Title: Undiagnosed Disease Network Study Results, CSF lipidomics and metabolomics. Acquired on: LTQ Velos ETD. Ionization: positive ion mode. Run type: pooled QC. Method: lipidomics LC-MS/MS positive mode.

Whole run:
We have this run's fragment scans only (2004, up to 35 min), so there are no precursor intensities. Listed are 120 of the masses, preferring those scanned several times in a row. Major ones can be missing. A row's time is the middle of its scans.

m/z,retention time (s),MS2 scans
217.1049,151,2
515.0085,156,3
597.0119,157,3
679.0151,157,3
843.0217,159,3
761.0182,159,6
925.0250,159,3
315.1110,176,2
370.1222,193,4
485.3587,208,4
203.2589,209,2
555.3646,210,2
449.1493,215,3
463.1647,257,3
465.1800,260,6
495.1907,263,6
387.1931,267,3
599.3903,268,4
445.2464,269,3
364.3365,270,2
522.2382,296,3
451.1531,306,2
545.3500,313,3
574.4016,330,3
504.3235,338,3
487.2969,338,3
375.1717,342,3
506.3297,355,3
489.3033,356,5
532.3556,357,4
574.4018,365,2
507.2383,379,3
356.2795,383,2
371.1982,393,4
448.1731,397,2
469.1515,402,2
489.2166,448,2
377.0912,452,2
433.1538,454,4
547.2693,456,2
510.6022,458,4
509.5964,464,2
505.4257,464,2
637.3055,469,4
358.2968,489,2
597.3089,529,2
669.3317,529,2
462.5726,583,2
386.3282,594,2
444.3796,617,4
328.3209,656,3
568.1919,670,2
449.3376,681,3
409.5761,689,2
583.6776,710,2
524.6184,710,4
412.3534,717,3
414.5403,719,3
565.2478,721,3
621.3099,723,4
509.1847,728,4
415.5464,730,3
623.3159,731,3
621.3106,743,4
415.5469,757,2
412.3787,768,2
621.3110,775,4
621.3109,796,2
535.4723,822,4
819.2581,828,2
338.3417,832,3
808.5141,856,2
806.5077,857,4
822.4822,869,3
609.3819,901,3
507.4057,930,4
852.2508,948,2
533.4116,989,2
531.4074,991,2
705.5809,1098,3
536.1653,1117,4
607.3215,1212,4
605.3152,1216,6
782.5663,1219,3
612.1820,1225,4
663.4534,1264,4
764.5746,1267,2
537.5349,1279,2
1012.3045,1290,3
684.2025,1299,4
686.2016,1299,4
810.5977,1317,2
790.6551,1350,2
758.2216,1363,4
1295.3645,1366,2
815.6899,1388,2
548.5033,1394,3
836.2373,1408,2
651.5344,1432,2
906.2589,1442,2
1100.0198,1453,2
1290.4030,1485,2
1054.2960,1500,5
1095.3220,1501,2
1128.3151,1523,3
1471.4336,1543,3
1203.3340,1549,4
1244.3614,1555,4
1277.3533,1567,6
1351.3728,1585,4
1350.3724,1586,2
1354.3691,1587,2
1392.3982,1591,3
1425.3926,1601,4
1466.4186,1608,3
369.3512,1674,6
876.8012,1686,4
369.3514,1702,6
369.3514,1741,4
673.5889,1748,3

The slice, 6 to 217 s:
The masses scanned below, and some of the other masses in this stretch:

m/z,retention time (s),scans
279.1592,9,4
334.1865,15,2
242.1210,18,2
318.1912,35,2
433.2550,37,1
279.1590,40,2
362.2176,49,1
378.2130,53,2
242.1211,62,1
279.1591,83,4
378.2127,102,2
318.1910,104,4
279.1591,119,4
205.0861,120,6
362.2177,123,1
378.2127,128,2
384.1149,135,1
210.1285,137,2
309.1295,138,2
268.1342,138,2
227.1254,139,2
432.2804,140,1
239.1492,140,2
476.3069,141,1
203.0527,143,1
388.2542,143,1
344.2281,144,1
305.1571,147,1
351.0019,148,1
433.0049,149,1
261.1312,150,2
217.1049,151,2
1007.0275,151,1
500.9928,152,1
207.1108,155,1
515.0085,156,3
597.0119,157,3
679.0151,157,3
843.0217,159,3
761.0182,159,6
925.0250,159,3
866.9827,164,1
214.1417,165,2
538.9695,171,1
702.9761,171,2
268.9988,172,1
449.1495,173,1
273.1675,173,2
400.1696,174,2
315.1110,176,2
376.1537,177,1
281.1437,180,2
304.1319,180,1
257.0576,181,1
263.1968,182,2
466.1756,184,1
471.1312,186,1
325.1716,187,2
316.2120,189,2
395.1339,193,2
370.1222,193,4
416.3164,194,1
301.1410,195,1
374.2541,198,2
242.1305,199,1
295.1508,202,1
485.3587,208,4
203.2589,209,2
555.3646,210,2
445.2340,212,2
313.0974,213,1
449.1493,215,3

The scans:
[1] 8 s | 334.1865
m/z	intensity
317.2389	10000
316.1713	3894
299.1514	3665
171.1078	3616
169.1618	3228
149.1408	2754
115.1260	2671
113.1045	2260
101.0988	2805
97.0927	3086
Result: No formula scored well. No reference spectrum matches.

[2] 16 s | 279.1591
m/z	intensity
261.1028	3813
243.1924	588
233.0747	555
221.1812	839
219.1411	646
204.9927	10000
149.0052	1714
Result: Ion formula C16H23O4+; adduct and structure open. This scan alone may not settle the call. Some main peaks are unassigned, so the spectrum may be mixed.

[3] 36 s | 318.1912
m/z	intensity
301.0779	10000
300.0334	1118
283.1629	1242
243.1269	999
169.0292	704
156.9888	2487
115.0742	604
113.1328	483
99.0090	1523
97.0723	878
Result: Ion formula C15H28NO6+; adduct and structure open. This scan alone may not settle the call. Some main peaks are unassigned, so the spectrum may be mixed.

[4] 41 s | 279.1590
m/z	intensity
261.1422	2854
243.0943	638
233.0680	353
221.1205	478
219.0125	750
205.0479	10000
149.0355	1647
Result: Ion formula C16H23O4+; adduct and structure open. This scan alone may not settle the call. Some main peaks are unassigned, so the spectrum may be mixed.

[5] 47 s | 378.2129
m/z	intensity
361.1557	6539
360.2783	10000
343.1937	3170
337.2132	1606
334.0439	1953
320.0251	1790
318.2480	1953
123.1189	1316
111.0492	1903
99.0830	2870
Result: Ion formula probably C17H32NO8+. This scan alone may not settle the call. Some main peaks are unassigned, so the spectrum may be mixed.

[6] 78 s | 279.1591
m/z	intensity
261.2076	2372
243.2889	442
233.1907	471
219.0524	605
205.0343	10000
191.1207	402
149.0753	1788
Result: Ion formula C16H23O4+; adduct and structure open. This scan alone may not settle the call. Some main peaks are unassigned, so the spectrum may be mixed.

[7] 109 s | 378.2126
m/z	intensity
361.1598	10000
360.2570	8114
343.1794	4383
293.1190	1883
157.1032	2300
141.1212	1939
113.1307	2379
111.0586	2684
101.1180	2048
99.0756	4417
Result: Ion formula probably C17H32NO8+. This scan alone may not settle the call. Some main peaks are unassigned, so the spectrum may be mixed.

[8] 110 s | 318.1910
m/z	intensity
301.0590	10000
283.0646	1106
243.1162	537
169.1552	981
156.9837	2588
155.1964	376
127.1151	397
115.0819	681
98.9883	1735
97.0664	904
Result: Ion formula C15H28NO6+; adduct and structure open. This scan alone may not settle the call. Some main peaks are unassigned, so the spectrum may be mixed.

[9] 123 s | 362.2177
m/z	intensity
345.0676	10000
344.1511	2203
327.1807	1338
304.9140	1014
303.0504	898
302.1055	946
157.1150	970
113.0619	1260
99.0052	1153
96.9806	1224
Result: Ion formula C17H32NO7+; adduct and structure open. This scan alone may not settle the call. Some main peaks are unassigned, so the spectrum may be mixed.

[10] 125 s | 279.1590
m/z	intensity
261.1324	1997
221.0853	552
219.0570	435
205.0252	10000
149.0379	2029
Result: Ion formula probably C16H23O4+. This scan alone may not settle the call. Some main peaks are unassigned, so the spectrum may be mixed.

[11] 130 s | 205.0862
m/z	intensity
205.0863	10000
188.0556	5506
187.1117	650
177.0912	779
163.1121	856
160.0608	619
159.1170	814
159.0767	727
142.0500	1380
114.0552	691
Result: Ion formula probably C12H13O3+. This scan alone may not settle the call.

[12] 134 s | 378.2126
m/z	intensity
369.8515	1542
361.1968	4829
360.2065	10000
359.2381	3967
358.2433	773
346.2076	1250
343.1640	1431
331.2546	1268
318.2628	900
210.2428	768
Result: Ion formula probably C17H32NO8+. This scan alone may not settle the call.

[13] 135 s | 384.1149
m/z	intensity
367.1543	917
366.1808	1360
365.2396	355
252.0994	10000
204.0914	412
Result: Likely S-N6-succinyladenosine, O=C(O)CC(Nc1ncnc2c1ncn2C1OC(CO)C(O)C1O)C(=O)O (C14H17N5O8, [M+H]+). This scan alone may not settle the call. (p = 0.77).
Possible structures for C14H17N5O8 [M+H]+ (probability): S-N6-succinyladenosine, O=C(O)CC(Nc1ncnc2c1ncn2C1OC(CO)C(O)C1O)C(=O)O, p=77% | other, p=23%

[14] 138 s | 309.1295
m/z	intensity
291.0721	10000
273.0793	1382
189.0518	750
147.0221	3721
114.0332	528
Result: Ion formula C11H21N2O8+; adduct and structure open. This scan alone may not settle the call. Some main peaks are unassigned, so the spectrum may be mixed.

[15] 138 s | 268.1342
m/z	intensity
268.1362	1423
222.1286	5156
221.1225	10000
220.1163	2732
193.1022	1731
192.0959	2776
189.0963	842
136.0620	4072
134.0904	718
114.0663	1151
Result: Mass differences fit CH2O2 to 222.1286, C2H5NO2 to 193.1022. Fragments with one fitting formula: 136.0620 C5H6N5+. Commonly read as 136.0620 (protonated adenine), though other structures fit. No formula scored well. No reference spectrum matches.

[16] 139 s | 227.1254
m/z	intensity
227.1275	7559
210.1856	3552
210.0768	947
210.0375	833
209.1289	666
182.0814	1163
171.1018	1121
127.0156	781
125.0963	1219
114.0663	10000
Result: Possibly a dimer of the ion at 114.0663. Fragments with one fitting formula: 171.1018 C9H15O3+, 114.0663 C4H8N3O+. No formula scored well. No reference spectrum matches.

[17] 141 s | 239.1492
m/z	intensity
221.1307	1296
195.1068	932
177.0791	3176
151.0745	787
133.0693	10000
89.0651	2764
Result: Ion formula C10H23O6+; adduct and structure open. This scan alone may not settle the call.

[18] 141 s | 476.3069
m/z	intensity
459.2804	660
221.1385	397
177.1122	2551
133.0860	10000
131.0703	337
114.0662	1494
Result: Likely decaethylene glycol, OCCOCCOCCOCCOCCOCCOCCOCCOCCOCCO (C20H42O11, [M+NH4]+). (p = 0.86). Likely class: Organooxygen compounds.
Peak formulas, by exact mass: 459.2804 = C20H43O11+ (NH3 lost) | 177.1122 = C8H17O4+ | 133.0860 = C6H13O3+
Possible structures for C20H42O11 [M+NH4]+ (probability): decaethylene glycol, OCCOCCOCCOCCOCCOCCOCCOCCOCCOCCO, p=86% | other, p=14%

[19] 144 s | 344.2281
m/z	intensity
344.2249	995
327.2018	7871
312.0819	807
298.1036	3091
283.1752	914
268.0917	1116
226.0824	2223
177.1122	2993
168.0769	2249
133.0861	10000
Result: Likely heptaethylene glycol, OCCOCCOCCOCCOCCOCCOCCO (C14H30O8, [M+NH4]+). This scan alone may not settle the call. (p = 0.83).
Peak formulas, by exact mass: 344.2249 = precursor | 327.2018 = C14H31O8+ (NH3 lost) | 283.1752 = C12H27O7+ (C2H7NO lost) | 177.1122 = C8H17O4+ | 133.0861 = C6H13O3+
Possible structures for C14H30O8 [M+NH4]+ (probability): heptaethylene glycol, OCCOCCOCCOCCOCCOCCOCCO, p=83% | other, p=17%

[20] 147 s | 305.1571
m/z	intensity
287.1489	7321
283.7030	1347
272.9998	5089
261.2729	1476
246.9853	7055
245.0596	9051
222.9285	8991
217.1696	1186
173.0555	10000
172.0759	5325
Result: Ion formula C12H26NaO7+; adduct and structure open. Another ion of the same compound would help confirm this.

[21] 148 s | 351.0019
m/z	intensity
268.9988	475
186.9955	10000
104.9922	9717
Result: Likely salt cluster ion: C8H12O8Na5+. (p = 0.97)

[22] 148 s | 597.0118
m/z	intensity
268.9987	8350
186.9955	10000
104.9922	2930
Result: Likely salt cluster ion: C14H21O14Na8+. (p = 0.94)

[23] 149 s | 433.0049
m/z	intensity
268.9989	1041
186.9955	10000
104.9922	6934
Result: Likely salt cluster ion: C10H15O10Na6+. (p = 0.87)

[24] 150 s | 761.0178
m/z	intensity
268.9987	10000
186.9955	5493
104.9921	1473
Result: Likely salt cluster ion: C18H27O18Na10+. (p = 0.85)

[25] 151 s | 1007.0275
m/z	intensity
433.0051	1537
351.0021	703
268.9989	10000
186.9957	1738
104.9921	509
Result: Likely salt cluster ion: C24H36O24Na13+. (p = 0.54)

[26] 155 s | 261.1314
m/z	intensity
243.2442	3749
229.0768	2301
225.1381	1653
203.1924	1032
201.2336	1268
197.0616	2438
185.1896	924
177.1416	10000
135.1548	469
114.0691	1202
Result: Ion formula probably C10H22NaO6+. Another ion of the same compound would help confirm this.

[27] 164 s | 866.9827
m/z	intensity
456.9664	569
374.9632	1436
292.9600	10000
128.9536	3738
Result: Likely salt cluster ion: C16H26N2O23Na11+. This scan alone may not settle the call. (p = 0.70)

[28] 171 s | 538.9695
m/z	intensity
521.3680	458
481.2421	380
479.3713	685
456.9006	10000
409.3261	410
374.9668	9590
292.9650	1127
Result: Likely inorganic or metal-containing ion. (p = 0.80)

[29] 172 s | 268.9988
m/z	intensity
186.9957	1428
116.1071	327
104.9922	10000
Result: Likely salt cluster ion: C6H9O6Na4+. (p = 0.97)

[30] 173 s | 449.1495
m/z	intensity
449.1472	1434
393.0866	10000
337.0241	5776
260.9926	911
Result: Mass differences fit C4H8 to 393.0866. Formula candidates: C20H25N4O6S+ 0.10. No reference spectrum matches.

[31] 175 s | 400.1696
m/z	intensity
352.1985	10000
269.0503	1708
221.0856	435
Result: Ion formula probably C21H26N3O3S+. This scan alone may not settle the call.

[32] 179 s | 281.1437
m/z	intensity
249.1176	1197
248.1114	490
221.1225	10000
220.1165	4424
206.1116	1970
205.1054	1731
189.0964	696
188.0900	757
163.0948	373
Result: Mass differences fit CH4O to 249.1176, C2H4O2 to 221.1225, C2H5NO2 to 206.1116. No formula scored well. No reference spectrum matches.

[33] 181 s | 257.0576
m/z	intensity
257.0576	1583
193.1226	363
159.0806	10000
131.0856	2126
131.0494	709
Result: Mass differences fit H3PO4 to 159.0806. Fragments with one fitting formula: 131.0856 C10H11+. Formula candidates: C11H14O5P+ 0.23; C12H14ClO4+ 0.16. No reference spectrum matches.

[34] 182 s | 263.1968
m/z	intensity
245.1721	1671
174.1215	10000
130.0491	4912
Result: Ion formula C12H27N2O4+; adduct and structure open. This scan alone may not settle the call. Some main peaks are unassigned, so the spectrum may be mixed.

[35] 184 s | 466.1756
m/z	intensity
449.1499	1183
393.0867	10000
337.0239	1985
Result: Mass differences fit NH3 to 449.1499. No formula scored well. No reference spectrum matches.

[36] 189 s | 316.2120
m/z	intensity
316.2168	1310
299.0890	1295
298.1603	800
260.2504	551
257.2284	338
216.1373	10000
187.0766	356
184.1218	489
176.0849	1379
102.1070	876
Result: Ion formula C16H30NO5+; adduct and structure open. This scan alone may not settle the call.

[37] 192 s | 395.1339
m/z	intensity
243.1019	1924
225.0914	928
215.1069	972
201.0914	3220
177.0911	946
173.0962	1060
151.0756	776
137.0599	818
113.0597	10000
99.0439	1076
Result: Formula candidates: C19H23O9+ 0.84. If C19H23O9+: fragments: 243.1019 C15H15O3+, 225.0914 C15H13O2+, 215.1069 C14H15O2+, 201.0914 C13H13O2+, 177.0911 C11H13O2+, 173.0962 C12H13O+, 151.0756 C9H11O2+, 137.0599 C8H9O2+, 113.0597 C6H9O2+, 99.0439 C5H7O2+. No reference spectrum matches.

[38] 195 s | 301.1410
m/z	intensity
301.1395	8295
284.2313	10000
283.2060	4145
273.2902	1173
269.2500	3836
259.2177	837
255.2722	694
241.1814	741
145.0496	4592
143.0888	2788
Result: Ion formula C16H22NaO4+; adduct and structure open. Another ion of the same compound would help confirm this.

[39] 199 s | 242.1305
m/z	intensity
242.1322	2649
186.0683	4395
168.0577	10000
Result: Likely threo-Dihydrobupropion, CC(NC(C)(C)C)C(O)c1cccc(Cl)c1 (C13H20ClNO, [M+H]+). (p = 0.78). Likely class: Benzene and substituted derivatives.
Peak formulas, by exact mass: 242.1322 = precursor | 186.0683 = C9H13ClNO+ (C4H8 lost) | 168.0577 = C9H11ClN+ (C4H10O lost)
Possible structures for C13H20ClNO [M+H]+ (probability): threo-Dihydrobupropion, CC(NC(C)(C)C)C(O)c1cccc(Cl)c1, p=78% | other, p=22%

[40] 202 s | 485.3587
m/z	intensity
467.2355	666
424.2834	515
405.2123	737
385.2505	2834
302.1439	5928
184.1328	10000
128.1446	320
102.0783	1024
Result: Likely formula C26H48N2O6 ([M+H]+, ion C26H49N2O6+). This scan alone may not settle the call. (p = 0.92).
Peak formulas, by exact mass: 184.1328 = C10H18NO2+
Possible structures for C26H48N2O6 [M+H]+ (probability): CC1(C)CC(OC(=O)CCC(=O)OC2CC(C)(C)N(CCO)C(C)(C)C2)CC(C)(C)N1CCO, p=44% | CCON1C(C)(C)CC(OC(=O)CCC(=O)OC2CC(C)(C)N(OCC)C(C)(C)C2)CC1(C)C, p=5% | other, p=51%

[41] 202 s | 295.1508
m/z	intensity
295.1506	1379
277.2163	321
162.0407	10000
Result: Fragments with one fitting formula: 162.0407 C6H4N5O+. Formula candidates: C12H19N6O3+ 0.11. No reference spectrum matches.

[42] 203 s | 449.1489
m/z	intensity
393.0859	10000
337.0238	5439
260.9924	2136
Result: Mass differences fit C4H8 to 393.0859. Formula candidates: C20H25N4O6S+ 0.44. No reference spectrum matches.

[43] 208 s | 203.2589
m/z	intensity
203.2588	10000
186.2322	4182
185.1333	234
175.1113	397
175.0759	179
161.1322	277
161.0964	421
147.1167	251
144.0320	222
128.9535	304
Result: Mass differences fit NH3 to 186.2322. No formula scored well. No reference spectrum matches.

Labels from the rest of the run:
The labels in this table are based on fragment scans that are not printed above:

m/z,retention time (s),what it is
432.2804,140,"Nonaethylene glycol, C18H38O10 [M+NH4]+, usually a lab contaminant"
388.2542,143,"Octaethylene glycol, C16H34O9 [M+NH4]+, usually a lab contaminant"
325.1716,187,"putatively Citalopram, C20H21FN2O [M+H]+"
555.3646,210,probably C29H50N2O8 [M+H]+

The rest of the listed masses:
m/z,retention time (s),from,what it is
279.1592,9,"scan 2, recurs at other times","probably C16H23O4+ (the spectrum may be mixed) (perhaps background, or a peak's tail)"
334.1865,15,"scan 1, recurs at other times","unknown (perhaps background, or a peak's tail)"
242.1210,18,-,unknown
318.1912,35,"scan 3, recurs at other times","probably C15H28NO6+ (the spectrum may be mixed) (perhaps background, or a peak's tail)"
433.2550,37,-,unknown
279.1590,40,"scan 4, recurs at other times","probably C16H23O4+ (the spectrum may be mixed) (perhaps background, or a peak's tail)"
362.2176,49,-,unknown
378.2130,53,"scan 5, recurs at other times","tentatively C17H32NO8+ (the spectrum may be mixed) (perhaps background, or a peak's tail)"
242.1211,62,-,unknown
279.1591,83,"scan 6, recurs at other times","probably C16H23O4+ (the spectrum may be mixed) (perhaps background, or a peak's tail)"
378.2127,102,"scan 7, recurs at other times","tentatively C17H32NO8+ (the spectrum may be mixed) (perhaps background, or a peak's tail)"
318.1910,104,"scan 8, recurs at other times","probably C15H28NO6+ (the spectrum may be mixed) (perhaps background, or a peak's tail)"
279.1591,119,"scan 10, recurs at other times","tentatively C16H23O4+ (the spectrum may be mixed) (perhaps background, or a peak's tail)"
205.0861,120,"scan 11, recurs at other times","tentatively C12H13O3+ (perhaps background, or a peak's tail)"
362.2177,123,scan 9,probably C17H32NO7+ (the spectrum may be mixed)
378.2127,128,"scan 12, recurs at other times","tentatively C17H32NO8+ (perhaps background, or a peak's tail)"
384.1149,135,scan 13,"likely S-N6-succinyladenosine, C14H17N5O8 [M+H]+"
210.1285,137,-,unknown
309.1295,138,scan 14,probably C11H21N2O8+ (the spectrum may be mixed)
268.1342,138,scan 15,unknown
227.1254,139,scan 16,unknown
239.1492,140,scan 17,probably C10H23O6+
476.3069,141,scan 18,"likely decaethylene glycol, C20H42O11 [M+NH4]+, usually a lab contaminant"
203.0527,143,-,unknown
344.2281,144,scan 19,"likely heptaethylene glycol, C14H30O8 [M+NH4]+, usually a lab contaminant"
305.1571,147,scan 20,probably C12H26NaO7+
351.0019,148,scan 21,probably a salt cluster ion
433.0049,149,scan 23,probably a salt cluster ion
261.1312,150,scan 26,tentatively C10H22NaO6+
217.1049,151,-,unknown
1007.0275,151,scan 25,probably a salt cluster ion
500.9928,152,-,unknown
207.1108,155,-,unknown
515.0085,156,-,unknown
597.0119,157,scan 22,probably a salt cluster ion
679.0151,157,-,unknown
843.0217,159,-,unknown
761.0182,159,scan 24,probably a salt cluster ion
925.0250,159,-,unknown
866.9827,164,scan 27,probably a salt cluster ion
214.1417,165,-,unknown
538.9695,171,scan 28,probably an inorganic or metal-containing ion
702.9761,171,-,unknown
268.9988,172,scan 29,probably a salt cluster ion
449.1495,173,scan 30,unknown
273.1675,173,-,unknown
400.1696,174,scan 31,tentatively C21H26N3O3S+
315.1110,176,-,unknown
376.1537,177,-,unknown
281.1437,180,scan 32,unknown
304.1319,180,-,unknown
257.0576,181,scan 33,unknown
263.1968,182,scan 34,probably C12H27N2O4+ (the spectrum may be mixed)
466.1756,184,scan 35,unknown
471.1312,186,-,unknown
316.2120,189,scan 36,probably C16H30NO5+
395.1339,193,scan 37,unknown
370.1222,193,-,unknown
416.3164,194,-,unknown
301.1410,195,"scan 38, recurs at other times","probably C16H22NaO4+ (perhaps background, or a peak's tail)"
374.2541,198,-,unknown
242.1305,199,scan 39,"likely threo-Dihydrobupropion, C13H20ClNO [M+H]+"
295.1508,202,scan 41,unknown
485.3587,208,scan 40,probably C26H48N2O6 [M+H]+
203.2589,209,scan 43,unknown
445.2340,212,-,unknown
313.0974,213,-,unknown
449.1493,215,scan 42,unknown